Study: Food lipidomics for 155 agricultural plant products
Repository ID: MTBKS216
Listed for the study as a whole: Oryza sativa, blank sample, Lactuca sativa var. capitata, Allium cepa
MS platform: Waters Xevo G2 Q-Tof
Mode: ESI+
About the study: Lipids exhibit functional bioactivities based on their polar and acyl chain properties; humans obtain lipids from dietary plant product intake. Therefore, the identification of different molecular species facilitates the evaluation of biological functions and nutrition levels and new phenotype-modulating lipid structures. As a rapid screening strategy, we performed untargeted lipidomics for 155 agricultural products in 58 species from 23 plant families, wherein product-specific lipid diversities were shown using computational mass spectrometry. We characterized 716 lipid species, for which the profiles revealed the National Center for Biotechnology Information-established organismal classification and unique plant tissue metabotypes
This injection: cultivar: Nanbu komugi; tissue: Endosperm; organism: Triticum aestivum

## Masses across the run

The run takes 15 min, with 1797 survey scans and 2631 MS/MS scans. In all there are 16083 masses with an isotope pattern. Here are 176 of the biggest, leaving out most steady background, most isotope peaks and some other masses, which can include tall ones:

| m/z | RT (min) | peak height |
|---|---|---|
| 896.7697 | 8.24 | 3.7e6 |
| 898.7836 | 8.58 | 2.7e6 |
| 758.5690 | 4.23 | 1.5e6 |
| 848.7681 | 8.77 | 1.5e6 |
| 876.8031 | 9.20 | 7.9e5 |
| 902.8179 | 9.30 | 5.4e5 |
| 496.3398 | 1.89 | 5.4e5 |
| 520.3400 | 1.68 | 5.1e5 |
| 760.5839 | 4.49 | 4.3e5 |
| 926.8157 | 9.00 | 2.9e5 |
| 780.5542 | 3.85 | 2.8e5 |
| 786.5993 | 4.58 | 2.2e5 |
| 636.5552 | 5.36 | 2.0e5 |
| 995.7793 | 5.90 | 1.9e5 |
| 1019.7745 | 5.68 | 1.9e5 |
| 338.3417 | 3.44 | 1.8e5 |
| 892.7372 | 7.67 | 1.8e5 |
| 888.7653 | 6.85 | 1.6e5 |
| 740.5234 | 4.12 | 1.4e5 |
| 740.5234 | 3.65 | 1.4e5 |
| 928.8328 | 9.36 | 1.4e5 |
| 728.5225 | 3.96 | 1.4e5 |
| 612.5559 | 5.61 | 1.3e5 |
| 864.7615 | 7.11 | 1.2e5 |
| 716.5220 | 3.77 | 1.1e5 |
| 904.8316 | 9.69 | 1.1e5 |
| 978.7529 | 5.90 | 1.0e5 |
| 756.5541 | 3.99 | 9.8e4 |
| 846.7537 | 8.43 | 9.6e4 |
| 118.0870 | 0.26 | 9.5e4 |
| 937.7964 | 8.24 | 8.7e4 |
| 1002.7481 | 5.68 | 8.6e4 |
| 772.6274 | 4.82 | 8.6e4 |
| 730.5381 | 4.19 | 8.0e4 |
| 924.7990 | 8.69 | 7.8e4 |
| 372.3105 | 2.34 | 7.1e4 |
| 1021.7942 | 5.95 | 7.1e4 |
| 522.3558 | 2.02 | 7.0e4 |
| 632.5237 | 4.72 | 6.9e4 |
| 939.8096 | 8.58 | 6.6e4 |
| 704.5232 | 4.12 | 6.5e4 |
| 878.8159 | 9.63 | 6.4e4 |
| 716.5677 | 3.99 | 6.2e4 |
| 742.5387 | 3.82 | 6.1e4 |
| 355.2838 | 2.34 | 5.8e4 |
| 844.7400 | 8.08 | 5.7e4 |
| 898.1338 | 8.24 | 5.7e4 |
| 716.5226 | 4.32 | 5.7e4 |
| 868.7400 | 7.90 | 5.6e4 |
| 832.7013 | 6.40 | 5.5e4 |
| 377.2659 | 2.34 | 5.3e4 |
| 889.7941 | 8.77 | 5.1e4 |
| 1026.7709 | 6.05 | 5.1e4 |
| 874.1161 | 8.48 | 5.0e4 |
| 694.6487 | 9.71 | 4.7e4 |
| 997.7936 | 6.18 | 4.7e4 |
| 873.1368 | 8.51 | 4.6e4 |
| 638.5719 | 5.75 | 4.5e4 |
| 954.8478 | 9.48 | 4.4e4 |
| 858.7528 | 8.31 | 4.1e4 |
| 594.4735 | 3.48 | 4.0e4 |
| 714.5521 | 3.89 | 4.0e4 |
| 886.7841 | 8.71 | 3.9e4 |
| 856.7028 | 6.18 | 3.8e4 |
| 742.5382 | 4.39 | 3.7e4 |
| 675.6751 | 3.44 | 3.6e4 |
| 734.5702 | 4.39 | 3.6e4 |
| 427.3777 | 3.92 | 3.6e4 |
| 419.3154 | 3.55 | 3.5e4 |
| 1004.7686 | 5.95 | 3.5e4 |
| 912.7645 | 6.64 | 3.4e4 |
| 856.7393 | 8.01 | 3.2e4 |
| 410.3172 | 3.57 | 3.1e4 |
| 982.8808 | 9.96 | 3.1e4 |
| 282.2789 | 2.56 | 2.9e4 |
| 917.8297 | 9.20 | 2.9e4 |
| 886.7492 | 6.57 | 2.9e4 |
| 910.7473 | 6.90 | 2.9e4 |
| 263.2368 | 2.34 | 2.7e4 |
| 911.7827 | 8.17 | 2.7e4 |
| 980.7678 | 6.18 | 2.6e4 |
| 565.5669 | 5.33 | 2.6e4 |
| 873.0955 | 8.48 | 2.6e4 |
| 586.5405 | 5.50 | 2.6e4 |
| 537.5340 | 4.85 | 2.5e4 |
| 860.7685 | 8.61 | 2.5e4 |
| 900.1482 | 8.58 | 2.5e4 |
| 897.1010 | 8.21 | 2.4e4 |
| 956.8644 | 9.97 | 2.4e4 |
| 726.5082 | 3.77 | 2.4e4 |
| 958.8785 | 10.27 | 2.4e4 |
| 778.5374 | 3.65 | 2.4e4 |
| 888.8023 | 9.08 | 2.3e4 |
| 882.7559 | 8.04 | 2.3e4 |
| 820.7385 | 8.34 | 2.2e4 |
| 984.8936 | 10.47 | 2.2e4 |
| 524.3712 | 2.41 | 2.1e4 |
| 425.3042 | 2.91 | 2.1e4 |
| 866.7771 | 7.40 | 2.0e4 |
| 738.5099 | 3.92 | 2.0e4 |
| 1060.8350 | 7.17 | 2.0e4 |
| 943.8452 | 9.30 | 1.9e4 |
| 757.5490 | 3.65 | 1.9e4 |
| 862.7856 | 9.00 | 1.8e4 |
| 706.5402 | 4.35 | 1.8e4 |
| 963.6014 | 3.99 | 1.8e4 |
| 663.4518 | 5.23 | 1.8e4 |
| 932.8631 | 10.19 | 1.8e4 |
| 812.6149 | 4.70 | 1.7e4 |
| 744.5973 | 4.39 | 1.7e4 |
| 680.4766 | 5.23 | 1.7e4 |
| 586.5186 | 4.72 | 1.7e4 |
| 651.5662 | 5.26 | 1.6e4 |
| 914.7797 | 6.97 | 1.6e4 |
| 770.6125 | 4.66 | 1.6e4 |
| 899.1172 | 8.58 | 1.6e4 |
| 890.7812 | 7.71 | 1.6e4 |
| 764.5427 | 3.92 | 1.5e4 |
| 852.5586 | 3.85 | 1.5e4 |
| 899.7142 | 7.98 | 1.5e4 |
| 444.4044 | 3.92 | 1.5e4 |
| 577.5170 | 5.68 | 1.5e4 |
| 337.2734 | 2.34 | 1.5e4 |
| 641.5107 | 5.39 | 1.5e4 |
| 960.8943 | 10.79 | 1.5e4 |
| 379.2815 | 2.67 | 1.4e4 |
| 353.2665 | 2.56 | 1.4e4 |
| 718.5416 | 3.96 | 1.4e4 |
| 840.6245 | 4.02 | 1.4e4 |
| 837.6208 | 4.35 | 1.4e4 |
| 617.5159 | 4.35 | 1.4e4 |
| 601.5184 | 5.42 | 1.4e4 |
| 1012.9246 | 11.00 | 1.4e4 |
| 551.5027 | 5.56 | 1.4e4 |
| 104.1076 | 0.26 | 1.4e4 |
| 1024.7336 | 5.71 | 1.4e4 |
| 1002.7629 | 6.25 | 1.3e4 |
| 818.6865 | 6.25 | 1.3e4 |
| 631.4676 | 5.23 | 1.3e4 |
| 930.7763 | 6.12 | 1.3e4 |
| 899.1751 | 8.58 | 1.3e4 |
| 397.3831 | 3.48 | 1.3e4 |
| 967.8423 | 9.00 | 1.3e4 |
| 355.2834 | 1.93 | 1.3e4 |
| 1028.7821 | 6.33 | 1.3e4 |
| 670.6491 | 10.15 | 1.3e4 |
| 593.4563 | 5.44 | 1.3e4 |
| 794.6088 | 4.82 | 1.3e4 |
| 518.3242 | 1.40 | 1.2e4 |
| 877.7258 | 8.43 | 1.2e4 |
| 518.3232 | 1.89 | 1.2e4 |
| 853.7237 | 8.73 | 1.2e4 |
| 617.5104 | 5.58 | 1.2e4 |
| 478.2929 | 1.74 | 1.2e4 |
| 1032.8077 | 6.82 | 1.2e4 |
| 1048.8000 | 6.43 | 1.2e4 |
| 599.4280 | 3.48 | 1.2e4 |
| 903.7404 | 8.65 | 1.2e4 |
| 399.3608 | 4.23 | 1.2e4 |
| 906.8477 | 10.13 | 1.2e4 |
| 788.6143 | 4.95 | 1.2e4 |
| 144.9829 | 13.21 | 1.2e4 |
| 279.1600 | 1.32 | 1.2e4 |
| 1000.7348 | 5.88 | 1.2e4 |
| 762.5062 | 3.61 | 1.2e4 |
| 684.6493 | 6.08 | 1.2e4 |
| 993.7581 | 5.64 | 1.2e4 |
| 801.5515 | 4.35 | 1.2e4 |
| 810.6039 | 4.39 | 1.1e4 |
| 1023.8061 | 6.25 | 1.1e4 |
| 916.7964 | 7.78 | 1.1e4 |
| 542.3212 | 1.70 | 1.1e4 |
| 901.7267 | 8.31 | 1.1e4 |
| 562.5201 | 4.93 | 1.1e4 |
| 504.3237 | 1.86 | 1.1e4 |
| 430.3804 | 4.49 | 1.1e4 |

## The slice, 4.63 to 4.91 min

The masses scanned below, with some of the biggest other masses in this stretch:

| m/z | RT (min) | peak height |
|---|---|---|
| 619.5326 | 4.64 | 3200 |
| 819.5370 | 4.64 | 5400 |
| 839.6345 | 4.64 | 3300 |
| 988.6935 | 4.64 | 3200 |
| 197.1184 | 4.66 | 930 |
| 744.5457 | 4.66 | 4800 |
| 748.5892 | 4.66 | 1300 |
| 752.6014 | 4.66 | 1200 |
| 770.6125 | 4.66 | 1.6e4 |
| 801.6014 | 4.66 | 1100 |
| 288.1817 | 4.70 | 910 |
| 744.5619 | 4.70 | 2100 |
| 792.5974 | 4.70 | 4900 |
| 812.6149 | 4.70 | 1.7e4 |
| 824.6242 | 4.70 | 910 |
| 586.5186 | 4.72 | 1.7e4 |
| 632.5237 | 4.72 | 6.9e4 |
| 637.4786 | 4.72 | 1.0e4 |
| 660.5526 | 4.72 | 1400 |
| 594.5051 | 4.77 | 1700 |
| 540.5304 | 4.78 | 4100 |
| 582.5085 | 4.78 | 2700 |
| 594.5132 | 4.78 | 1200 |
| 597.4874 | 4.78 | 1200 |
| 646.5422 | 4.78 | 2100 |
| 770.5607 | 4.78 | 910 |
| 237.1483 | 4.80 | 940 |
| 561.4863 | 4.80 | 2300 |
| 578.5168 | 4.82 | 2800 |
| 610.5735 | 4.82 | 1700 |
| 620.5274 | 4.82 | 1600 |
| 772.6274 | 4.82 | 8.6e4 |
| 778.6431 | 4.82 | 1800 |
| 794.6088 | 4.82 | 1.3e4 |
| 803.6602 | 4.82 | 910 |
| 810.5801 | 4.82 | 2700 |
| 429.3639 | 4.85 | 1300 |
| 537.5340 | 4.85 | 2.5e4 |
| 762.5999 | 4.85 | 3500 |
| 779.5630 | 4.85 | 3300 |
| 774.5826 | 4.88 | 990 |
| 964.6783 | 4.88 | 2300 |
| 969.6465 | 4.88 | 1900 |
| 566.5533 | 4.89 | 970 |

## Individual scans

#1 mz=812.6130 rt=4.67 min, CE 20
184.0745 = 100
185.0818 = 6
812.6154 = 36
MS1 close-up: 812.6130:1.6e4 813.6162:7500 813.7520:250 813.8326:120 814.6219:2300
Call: phosphatidylcholine; PC 38:3; C46H86NO8P; [M+H]+. Only the total of carbons and double bonds is known.
Assigned peaks: 812.6154: precursor; 185.0818: C9H13O4+

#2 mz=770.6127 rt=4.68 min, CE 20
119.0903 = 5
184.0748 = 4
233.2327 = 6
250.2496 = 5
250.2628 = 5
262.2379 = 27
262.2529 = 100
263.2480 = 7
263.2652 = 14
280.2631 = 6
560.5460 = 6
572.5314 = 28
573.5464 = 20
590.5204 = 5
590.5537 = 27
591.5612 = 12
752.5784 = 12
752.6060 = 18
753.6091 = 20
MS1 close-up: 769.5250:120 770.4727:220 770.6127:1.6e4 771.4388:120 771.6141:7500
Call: Ion C44H84NO9+, likely [M+H]+ of C44H83NO9; structure open. Class: Sphingolipids.
Assigned peaks: 752.6060: C44H82NO8+ loss of H2O; 590.5537: C38H72NO3+; 573.5464: C35H73O5+; 280.2631: C18H34NO+; 262.2529: C18H32N+; 262.2379: C14H32NO3+; 184.0748: C12H10NO+

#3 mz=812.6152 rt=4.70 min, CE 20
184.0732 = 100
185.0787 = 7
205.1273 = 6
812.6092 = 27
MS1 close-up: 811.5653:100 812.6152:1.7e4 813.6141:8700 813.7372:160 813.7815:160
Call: PC 38:3, C46H86NO8P, [M+H]+; phosphatidylcholine by its class-specific fragments. Sum composition; the individual chains are not resolved.
Assigned peaks: 812.6092: precursor; 184.0732: C5H15NO4P+

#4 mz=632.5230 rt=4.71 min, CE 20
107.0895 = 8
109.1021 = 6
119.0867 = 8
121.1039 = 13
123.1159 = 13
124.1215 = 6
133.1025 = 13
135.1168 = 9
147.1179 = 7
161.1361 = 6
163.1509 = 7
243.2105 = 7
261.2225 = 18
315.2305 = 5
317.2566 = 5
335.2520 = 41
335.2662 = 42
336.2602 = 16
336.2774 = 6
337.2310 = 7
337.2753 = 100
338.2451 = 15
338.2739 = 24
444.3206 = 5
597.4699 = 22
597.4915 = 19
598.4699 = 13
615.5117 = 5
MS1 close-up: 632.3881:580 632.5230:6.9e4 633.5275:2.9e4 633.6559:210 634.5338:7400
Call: Composition C39H70NO5+; not identified further. Class: Glycerolipids.
Assigned peaks: 597.4915: C39H65O4+ loss of H2O + NH3; 337.2753: C21H37O3+; 315.2305: C21H31O2+; 261.2225: C18H29O+; 243.2105: C18H27+; 147.1179: C11H15+; 135.1168: C10H15+; 133.1025: C10H13+; 123.1159: C9H15+; 119.0867: C9H11+; 109.1021: C8H13+

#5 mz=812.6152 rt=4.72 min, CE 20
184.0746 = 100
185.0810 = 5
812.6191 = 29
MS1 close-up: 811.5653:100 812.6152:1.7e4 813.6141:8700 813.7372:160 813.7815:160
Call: Ion C46H87NO8P+, likely [M+H]+ of C46H86NO8P; structure open. Class: Glycerophospholipids.
Assigned peaks: 812.6191: precursor; 185.0810: C9H13O4+

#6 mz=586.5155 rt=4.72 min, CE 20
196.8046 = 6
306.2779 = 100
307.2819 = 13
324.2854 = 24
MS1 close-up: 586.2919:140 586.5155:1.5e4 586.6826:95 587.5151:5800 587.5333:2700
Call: Ion C38H68NO3+, likely [M+H]+ of C38H67NO3; structure open. Class: Fatty Acyls.
Candidates for C38H67NO3 [M+H]+, with the chance of each: CCCCCC=CCC=CCCCCCCCC(=O)NCCOC(=O)CCCCCCCC=CCC=CCCCCC (in silico), p=17%; CCCCCC=CCC=CCCCCCCCC(=O)N(CCO)C(=O)CCCCCCCC=CCC=CCCCCC, p=14%; none of these, p=69%
Assigned peaks: 306.2779: C20H36NO+

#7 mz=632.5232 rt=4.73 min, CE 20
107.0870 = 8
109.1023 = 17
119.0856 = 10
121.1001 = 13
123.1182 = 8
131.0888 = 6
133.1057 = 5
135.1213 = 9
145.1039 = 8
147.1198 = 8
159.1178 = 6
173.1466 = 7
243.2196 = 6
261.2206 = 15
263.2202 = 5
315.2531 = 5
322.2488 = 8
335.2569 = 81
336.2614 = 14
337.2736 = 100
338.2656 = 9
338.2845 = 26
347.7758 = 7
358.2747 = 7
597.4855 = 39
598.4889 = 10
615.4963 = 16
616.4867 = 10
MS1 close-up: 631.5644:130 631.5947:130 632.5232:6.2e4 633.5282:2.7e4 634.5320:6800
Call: Composition C39H70NO5+; not identified further. Class: Glycerolipids.
Assigned peaks: 615.4963: C39H67O5+ loss of NH3; 597.4855: C39H65O4+ loss of H2O + NH3; 358.2747: C23H36NO2+; 338.2845: C24H36N+; 337.2736: C21H37O3+; 335.2569: C21H35O3+; 315.2531: C18H35O4+; 263.2202: C14H31O4+; 261.2206: C18H29O+; 159.1178: C12H15+; 123.1182: C9H15+; 121.1001: C9H13+; 119.0856: C9H11+; 109.1023: C8H13+

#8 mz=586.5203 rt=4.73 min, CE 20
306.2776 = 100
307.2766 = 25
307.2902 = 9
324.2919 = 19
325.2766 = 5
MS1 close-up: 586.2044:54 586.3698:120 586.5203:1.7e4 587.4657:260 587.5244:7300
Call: Ion C38H68NO3+, likely [M+H]+ of C38H67NO3; structure open. Class: Fatty Acyls.
Candidates for C38H67NO3 [M+H]+, with the chance of each: CCCCCC=CCC=CCCCCCCCC(=O)NCCOC(=O)CCCCCCCC=CCC=CCCCCC (in silico), p=18%; CCCCCC=CCC=CCCCCCCCC(=O)N(CCO)C(=O)CCCCCCCC=CCC=CCCCCC, p=4%; none of these, p=78%
Assigned peaks: 324.2919: C20H38NO2+; 306.2776: C20H36NO+

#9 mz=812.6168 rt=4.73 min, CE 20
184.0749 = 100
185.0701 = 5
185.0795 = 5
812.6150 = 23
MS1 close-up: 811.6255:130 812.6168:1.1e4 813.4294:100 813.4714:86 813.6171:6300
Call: Lipid: PC 38:3 (C46H86NO8P, [M+H]+).

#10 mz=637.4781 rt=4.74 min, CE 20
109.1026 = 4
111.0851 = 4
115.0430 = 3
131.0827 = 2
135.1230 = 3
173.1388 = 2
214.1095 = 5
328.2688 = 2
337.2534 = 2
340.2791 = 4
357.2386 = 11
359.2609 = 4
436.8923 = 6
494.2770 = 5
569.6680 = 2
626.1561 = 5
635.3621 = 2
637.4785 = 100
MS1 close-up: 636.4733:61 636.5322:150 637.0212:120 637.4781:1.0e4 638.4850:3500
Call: Composition C39H66NaO5+; not identified further. This ion alone may not settle the call.

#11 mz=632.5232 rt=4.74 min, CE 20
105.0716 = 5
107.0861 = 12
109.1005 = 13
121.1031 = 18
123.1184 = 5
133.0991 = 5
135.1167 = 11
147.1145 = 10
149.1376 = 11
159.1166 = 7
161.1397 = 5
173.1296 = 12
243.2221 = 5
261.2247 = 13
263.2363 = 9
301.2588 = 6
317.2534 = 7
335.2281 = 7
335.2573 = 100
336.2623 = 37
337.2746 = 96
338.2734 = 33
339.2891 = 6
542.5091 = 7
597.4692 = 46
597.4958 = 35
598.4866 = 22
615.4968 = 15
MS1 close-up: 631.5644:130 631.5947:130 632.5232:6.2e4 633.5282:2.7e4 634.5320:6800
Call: Composition C39H70NO5+; not identified further. Class: Glycerolipids.
Assigned peaks: 615.4968: C39H67O5+ loss of NH3; 598.4866: C38H64NO4+; 339.2891: C21H39O3+; 337.2746: C21H37O3+; 335.2573: C21H35O3+; 263.2363: C18H31O+; 159.1166: C12H15+; 135.1167: C10H15+; 109.1005: C8H13+; 107.0861: C8H11+

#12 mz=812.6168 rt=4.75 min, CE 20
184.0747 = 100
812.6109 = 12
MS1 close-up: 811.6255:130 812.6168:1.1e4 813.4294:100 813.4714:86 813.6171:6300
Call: Level 3: PC 38:3 | C46H86NO8P | [M+H]+.

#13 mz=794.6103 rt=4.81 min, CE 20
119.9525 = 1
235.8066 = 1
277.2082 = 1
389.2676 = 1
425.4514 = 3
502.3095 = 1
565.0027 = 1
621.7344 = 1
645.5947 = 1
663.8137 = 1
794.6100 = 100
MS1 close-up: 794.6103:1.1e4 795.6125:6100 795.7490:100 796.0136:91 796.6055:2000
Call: Composition C44H85NNaO9+; not identified further. This ion alone may not settle the call.

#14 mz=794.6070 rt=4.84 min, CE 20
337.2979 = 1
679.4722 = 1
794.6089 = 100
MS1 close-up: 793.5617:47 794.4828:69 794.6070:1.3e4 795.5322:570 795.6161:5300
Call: A weak lead: HexCer 38:1;O3, C44H85NO9, [M+Na]+. This ion alone may not settle the call.
Assigned peaks: 794.6089: precursor; 679.4722: C37H68NaO9+

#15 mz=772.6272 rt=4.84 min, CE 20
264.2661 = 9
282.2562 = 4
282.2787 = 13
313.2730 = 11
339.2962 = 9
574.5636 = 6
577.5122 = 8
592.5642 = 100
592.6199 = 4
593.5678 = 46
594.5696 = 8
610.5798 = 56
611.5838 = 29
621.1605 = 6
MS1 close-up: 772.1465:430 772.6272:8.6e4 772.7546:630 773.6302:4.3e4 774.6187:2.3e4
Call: Elutes with scan 14, and the two masses fit one molecule, C44H85NO9, as [M+Na]+ there and [M+H]+ here. So this ion is probably C44H86NO9+.
Assigned peaks: 610.5798: C38H76NO4+; 592.5642: C38H74NO3+; 313.2730: C19H37O3+; 282.2787: C18H36NO+

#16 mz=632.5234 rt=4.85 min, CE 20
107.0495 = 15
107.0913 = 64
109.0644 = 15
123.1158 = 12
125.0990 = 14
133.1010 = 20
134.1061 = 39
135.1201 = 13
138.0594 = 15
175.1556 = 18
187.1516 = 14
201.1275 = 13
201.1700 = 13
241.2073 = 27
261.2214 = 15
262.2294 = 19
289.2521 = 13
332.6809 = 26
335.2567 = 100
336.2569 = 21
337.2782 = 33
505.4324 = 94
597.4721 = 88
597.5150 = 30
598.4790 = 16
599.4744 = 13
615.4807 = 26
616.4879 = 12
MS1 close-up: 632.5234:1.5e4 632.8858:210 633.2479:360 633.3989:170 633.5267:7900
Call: Ion formula probably C39H70NO5+.

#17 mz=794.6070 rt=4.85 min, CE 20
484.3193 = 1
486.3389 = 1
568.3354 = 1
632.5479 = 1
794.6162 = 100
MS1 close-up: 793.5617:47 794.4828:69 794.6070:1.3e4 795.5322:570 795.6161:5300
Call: Ion C44H85NNaO9+, likely [M+Na]+ of C44H85NO9; structure open. This ion alone may not settle the call.
Assigned peaks: 794.6162: precursor; 632.5479: C36H74NO7+

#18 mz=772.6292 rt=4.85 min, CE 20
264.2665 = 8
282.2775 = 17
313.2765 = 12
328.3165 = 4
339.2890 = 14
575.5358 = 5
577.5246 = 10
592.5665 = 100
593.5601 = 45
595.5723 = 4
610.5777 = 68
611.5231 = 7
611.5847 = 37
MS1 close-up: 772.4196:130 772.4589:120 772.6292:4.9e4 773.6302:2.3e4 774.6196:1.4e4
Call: Comes out with scan 14, and together they fit one molecule, C44H85NO9, as [M+Na]+ there and [M+H]+ here. The ion is then C44H86NO9+.
Assigned peaks: 611.5231: C37H71O6+; 610.5777: C38H76NO4+; 592.5665: C38H74NO3+; 575.5358: C38H71O3+; 339.2890: C21H39O3+; 282.2775: C18H36NO+; 264.2665: C18H34N+

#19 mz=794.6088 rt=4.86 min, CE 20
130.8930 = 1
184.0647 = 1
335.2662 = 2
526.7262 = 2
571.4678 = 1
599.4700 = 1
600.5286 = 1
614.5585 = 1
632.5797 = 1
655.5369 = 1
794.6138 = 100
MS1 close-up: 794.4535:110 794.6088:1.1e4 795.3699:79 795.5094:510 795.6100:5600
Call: Ion formula probably C44H85NNaO9+. This ion alone may not settle the call.
Assigned peaks: 794.6138: precursor; 632.5797: C37H78NO6+; 600.5286: C37H71NNaO3+; 571.4678: C35H64NaO4+

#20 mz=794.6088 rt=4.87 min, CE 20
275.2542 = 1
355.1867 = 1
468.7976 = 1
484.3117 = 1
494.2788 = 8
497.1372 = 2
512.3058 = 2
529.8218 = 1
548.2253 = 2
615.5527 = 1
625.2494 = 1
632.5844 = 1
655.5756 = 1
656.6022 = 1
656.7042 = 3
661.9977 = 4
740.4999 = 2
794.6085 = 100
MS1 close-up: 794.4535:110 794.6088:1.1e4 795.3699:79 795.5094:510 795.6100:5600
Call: Composition C44H85NNaO9+; not identified further. This ion alone may not settle the call.

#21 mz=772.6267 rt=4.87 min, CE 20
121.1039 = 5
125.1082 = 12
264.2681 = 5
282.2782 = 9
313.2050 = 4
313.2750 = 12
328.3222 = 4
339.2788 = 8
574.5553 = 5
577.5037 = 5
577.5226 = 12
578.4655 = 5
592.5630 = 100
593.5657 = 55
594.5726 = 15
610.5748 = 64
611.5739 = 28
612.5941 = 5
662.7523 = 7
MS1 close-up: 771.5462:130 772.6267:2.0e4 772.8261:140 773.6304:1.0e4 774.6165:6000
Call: Comes out with scan 14, and the two masses fit one molecule, C44H85NO9, as [M+Na]+ there and [M+H]+ here. The ion is then C44H86NO9+.
Assigned peaks: 612.5941: C38H78NO4+; 611.5739: C42H75O2+; 610.5748: C38H76NO4+; 593.5657: C42H73O+; 592.5630: C38H74NO3+; 578.4655: C31H64NO8+; 577.5226: C37H69O4+; 577.5037: C33H69O7+; 574.5553: C38H72NO2+; 328.3222: C20H42NO2+; 313.2750: C19H37O3+; 282.2782: C18H36NO+; 264.2681: C18H34N+

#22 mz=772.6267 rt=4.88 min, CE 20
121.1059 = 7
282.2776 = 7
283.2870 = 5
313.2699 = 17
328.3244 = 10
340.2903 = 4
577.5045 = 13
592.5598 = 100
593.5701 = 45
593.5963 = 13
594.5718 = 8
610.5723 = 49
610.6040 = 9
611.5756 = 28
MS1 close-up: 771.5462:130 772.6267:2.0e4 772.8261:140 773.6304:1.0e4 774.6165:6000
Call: Appears at about the same time as scan 14, and together they fit one molecule, C44H85NO9, as [M+Na]+ there and [M+H]+ here. The ion is then C44H86NO9+.
Assigned peaks: 611.5756: C42H75O2+; 610.5723: C38H76NO4+; 593.5701: C42H73O+; 577.5045: C33H69O7+; 282.2776: C18H36NO+

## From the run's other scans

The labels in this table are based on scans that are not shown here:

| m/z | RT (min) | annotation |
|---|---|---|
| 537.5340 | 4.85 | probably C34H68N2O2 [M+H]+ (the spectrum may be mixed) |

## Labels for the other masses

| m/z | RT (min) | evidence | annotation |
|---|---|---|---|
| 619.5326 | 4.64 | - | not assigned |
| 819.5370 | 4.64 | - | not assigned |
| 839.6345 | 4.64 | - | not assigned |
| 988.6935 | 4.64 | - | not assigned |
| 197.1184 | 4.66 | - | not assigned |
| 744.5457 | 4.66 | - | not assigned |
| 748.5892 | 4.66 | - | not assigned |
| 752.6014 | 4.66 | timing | probably [M+H-H2O]+ of the molecule that gives 770.6125 (C44H83NO9) |
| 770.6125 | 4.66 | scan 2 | probably C44H83NO9 [M+H]+ |
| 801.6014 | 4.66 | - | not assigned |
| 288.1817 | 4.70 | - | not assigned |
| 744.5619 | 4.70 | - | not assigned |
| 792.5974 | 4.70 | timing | probably [M+Na]+ of the molecule that gives 770.6125 (C44H83NO9) |
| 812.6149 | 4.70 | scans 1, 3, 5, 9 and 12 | PC 38:3, C46H86NO8P [M+H]+ |
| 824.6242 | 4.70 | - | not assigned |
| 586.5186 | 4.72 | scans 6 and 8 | probably C38H67NO3 [M+H]+ |
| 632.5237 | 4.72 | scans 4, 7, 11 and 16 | C39H70NO5+ |
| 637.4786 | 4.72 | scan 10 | probably C39H66NaO5+ |
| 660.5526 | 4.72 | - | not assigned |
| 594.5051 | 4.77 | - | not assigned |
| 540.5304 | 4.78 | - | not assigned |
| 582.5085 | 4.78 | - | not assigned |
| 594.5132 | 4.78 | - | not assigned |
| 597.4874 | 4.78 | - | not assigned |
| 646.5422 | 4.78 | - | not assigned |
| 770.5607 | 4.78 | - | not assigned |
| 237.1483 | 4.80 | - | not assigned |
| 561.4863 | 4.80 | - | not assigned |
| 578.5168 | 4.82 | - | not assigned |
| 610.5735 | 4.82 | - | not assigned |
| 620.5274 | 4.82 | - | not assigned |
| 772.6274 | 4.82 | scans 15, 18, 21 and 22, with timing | probably [M+H]+ of the molecule that gives 794.6088 (tentatively HexCer 38:1;O3) |
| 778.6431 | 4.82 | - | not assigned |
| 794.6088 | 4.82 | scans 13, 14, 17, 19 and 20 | tentatively HexCer 38:1;O3, C44H85NO9 [M+Na]+ |
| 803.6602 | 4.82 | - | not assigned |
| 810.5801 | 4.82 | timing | probably [M+K]+ of the molecule that gives 794.6088 (tentatively HexCer 38:1;O3) |
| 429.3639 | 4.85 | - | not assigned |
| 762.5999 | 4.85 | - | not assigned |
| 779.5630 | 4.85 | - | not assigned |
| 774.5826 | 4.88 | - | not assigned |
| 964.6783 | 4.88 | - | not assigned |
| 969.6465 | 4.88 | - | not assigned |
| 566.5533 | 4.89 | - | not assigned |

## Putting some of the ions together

- At 4.66 min, 3 masses probably come from one molecule, C44H83NO9: 770.6125 [M+H]+, 792.5974 [M+Na]+ and 752.6014 [M+H-H2O]+.
- At 4.82 min, 3 masses probably come from one molecule, tentatively HexCer 38:1;O3 (C44H85NO9): 794.6088 [M+Na]+, 772.6274 [M+H]+ and 810.5801 [M+K]+.